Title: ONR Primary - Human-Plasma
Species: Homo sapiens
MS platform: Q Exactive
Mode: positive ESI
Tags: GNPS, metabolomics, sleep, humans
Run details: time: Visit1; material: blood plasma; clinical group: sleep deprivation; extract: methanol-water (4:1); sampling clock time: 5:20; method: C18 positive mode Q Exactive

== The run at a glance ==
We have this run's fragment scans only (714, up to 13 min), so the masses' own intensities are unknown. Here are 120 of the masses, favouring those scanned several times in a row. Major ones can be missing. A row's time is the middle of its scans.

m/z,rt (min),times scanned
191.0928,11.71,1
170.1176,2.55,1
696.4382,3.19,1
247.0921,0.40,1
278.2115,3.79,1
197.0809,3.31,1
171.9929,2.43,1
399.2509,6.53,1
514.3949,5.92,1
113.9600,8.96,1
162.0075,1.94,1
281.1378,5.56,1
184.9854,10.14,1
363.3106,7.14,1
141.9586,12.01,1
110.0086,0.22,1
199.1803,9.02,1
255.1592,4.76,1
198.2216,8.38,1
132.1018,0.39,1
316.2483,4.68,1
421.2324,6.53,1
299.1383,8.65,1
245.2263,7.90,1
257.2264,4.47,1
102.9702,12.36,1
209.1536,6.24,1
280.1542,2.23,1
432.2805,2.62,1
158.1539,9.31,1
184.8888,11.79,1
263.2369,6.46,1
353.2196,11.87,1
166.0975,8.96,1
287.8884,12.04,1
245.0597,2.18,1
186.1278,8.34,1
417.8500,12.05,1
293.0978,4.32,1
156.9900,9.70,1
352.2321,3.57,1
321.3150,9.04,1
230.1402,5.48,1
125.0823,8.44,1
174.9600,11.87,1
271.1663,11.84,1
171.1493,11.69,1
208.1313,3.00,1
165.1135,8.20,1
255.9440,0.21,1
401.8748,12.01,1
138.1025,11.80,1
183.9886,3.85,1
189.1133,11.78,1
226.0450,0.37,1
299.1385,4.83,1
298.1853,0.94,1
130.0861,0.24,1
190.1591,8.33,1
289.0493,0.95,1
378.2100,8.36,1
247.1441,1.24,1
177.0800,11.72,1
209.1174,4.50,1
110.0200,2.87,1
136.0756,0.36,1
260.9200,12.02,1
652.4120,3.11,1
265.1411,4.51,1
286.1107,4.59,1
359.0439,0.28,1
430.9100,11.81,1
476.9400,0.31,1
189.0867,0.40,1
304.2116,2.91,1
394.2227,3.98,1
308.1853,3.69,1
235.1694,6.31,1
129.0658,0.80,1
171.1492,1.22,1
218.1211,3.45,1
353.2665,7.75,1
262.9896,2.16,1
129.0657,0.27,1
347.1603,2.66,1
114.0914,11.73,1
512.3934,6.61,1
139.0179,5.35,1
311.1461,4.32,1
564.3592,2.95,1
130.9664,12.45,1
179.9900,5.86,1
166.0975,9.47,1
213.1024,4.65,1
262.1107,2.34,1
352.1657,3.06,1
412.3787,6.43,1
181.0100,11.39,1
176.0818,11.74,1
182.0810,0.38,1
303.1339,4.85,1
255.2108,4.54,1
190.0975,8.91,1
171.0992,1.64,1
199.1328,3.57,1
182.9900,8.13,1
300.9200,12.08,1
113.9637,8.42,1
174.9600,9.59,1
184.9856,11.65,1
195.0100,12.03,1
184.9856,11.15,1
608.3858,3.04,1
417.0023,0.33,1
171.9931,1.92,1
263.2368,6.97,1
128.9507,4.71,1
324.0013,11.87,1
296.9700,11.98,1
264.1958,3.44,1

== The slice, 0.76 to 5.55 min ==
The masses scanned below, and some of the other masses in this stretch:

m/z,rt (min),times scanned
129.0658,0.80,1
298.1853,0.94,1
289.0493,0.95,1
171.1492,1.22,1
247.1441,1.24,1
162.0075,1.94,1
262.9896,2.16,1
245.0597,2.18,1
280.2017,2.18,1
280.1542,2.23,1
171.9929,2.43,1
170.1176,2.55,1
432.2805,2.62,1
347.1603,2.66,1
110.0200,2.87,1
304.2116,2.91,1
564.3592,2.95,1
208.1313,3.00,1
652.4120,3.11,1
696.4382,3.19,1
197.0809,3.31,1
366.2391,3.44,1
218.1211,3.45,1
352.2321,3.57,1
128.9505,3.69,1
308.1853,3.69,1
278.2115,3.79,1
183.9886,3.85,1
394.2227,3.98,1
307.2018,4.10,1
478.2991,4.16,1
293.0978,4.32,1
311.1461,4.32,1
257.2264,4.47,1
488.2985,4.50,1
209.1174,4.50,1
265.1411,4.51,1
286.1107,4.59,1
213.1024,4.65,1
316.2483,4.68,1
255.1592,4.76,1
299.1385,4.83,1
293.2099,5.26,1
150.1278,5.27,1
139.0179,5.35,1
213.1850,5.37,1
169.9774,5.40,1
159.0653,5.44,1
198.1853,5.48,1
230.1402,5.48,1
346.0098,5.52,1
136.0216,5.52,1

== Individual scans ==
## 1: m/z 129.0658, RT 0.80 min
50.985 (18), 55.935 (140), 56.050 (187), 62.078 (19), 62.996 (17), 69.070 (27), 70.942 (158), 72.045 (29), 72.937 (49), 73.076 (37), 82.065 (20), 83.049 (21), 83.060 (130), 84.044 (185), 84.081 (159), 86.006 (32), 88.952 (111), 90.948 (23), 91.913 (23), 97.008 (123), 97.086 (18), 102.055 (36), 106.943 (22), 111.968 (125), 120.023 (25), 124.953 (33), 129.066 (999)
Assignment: Tentative composition C5H9N2O2+. The call may need more than this one scan.

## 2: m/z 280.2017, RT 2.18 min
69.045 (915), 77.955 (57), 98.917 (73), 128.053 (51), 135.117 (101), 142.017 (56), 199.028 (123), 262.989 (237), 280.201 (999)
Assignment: Tentative composition C15H26N3O2+. A better scan would help confirm this.
Fragment ions: 69.045 C3H5N2+; 135.117 C10H15+ (C5H11N3O2 lost); 280.201 C15H26N3O2+ precursor

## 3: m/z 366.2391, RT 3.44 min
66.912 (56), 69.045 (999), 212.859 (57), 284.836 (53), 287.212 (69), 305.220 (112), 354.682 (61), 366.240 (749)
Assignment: Small ions: 69.045 C3H5N2+. Formula candidates: C19H32N3O4+ 0.13.

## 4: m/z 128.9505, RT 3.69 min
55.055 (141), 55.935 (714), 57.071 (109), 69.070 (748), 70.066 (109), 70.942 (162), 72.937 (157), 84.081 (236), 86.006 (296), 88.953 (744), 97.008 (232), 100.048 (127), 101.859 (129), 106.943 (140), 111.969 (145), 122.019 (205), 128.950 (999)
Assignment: Likely iron adduct ion: FeC2H3NO2+. A better scan would help confirm this.

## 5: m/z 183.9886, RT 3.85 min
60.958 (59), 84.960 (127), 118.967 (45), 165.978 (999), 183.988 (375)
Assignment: Likely inorganic or metal-containing ion.

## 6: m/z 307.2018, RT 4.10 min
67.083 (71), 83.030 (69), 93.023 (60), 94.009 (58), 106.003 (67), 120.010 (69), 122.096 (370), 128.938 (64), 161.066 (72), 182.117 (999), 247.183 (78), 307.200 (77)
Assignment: Likely formula C17H26N2O3 ([M+H]+, ion C17H27N2O3+). A better scan would help confirm this.
Fragment ions: 122.096 C8H12N+ (C9H15NO3 lost); 182.117 C10H16NO2+ (C7H11NO lost); 307.200 C17H27N2O3+ precursor

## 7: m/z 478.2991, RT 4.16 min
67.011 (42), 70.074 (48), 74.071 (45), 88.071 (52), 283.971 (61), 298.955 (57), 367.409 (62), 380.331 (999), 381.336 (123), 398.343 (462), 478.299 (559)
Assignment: Tentative composition C27H44NO4S+. Class: Steroids and steroid derivatives.
Fragment ions: 380.331 C27H42N+ (H2O4S lost); 398.343 C27H44NO+ (SO3 lost); 478.299 C27H44NO4S+ precursor

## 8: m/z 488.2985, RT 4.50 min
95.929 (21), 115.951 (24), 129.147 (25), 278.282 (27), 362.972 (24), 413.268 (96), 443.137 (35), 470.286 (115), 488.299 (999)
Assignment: Likely formula C26H43NO6 ([M+Na]+, ion C26H43NNaO6+). Class: Steroids and steroid derivatives.
Fragment ions: 278.282 C17H37NNa+; 413.268 C26H37O4+; 470.286 C26H41NNaO5+ (H2O lost); 488.299 C26H43NNaO6+ precursor
Ranked candidates for C26H43NO6 [M+Na]+: CC(CCC(=O)NCC(=O)O)C1CCC2C3CC(O)C4CC(O)CCC4(C)C3CC(O)C12C 0.10; CC(CCC(=O)NCC(=O)O)C1CCC2C3(O)CCC4CC(O)CCC4(C)C3CC(O)C12C 0.07; CC(CCC(=O)O)C1CCC2C3C(O)CC4CC(OC(=O)CN)CCC4(C)C3CC(O)C12C 0.03; glycocholic acid, CC(CCC(=O)NCC(=O)O)C1CCC2C3C(O)CC4CC(O)CCC4(C)C3CC(O)C12C 0.03; other 0.77

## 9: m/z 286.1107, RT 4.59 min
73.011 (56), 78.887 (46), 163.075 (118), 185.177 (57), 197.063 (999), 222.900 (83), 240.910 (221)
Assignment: Formula candidates: C13H20NO4S+ 0.41.

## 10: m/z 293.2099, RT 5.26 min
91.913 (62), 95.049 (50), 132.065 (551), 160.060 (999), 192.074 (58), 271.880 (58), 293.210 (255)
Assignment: Unknown.

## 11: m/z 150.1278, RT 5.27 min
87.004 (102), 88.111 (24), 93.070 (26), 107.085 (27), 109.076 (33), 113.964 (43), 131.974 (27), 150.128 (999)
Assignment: Tentative composition C10H16N+.

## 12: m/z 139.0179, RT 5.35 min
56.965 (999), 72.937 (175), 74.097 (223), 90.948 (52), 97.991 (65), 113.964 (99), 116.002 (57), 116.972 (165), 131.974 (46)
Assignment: Likely inorganic or metal-containing ion.

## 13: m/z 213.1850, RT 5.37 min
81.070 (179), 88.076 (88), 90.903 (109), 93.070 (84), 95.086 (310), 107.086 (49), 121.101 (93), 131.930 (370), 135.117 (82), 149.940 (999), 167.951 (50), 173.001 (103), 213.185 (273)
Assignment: Likely formula C13H24O2 ([M+H]+, ion C13H25O2+). Much of the strong signal is not assigned to this ion.

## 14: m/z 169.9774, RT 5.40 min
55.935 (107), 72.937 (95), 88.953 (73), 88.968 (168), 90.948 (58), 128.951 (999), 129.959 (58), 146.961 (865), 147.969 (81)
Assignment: Likely inorganic or metal-containing ion.

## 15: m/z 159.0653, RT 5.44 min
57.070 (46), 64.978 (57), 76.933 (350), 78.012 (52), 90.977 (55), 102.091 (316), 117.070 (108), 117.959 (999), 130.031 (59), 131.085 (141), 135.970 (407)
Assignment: Likely inorganic or metal-containing ion. A better scan would help confirm this.

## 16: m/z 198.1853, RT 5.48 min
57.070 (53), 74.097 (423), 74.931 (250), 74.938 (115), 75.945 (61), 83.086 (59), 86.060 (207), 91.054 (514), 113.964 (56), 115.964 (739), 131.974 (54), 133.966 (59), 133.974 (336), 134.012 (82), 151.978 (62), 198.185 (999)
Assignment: Ion formula C12H24NO+; adduct and structure open. A better scan would help confirm this.

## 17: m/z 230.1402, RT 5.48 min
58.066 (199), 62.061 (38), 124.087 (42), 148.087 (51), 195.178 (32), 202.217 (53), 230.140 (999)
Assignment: Tentative composition C12H16N5+.
Fragment ions: 58.066 C3H8N+ (C9H8N4 lost); 124.087 C6H10N3+ (C6H6N2 lost); 148.087 C8H10N3+ (C4H6N2 lost); 230.140 C12H16N5+ precursor
Ranked candidates for C12H15N5 [M+H]+: Cc1cc(Nc2cc(C)nc(C)n2)nc(C)n1 0.45; other 0.55

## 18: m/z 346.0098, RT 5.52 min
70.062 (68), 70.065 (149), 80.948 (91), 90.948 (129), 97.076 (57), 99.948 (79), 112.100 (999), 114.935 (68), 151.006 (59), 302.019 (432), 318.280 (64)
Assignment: Mass differences fit CO2 to 302.019. Small ions: 97.076 C5H9N2+, 70.065 C4H8N+.

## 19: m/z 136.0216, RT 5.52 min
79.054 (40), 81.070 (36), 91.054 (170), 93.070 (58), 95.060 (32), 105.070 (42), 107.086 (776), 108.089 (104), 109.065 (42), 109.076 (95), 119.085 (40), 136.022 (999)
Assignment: Unassigned.

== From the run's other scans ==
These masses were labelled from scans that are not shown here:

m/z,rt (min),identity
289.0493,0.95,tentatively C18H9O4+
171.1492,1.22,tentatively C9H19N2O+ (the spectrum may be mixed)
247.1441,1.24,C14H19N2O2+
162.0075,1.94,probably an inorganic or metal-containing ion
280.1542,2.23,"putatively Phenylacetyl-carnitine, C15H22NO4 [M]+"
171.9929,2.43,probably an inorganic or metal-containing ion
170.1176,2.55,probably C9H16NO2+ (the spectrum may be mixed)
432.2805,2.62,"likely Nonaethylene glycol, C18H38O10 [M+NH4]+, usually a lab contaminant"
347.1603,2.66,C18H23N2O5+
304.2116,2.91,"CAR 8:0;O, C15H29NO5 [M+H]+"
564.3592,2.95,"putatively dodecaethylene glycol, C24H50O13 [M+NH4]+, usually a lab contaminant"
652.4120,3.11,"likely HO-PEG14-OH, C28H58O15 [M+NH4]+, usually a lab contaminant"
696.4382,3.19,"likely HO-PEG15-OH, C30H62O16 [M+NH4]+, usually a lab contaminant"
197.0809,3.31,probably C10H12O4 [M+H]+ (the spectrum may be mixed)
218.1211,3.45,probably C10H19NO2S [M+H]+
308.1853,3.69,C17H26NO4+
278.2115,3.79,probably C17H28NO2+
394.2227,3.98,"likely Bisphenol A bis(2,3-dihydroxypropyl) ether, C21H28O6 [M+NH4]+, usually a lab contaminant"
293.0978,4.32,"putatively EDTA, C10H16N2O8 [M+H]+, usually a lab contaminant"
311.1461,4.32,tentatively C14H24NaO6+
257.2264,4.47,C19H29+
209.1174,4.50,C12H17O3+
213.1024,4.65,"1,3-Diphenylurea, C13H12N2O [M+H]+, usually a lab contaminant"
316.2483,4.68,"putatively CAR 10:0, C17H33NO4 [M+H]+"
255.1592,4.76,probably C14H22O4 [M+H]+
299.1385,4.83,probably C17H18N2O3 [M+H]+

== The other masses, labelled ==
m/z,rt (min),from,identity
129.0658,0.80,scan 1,tentatively C5H9N2O2+
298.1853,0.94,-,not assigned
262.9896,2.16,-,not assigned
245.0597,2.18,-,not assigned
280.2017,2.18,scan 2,tentatively C15H26N3O2+
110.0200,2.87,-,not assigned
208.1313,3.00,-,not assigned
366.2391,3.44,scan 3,not assigned
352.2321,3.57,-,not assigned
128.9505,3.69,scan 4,probably an iron adduct ion
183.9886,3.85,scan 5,probably an inorganic or metal-containing ion
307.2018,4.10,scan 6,probably C17H26N2O3 [M+H]+
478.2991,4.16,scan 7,tentatively C27H44NO4S+
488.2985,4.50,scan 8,probably C26H43NO6 [M+Na]+
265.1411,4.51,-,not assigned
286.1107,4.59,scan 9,not assigned
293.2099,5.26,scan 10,not assigned
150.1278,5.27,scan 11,tentatively C10H16N+
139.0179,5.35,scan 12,probably an inorganic or metal-containing ion
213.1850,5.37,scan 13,probably C13H24O2 [M+H]+ (the spectrum may be mixed)
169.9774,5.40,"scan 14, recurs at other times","probably an inorganic or metal-containing ion (perhaps background, or a peak's tail)"
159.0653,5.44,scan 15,probably an inorganic or metal-containing ion
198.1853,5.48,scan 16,probably C12H24NO+
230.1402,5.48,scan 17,tentatively C12H16N5+
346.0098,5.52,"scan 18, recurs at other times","not assigned (perhaps background, or a peak's tail)"
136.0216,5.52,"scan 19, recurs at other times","not assigned (perhaps background, or a peak's tail)"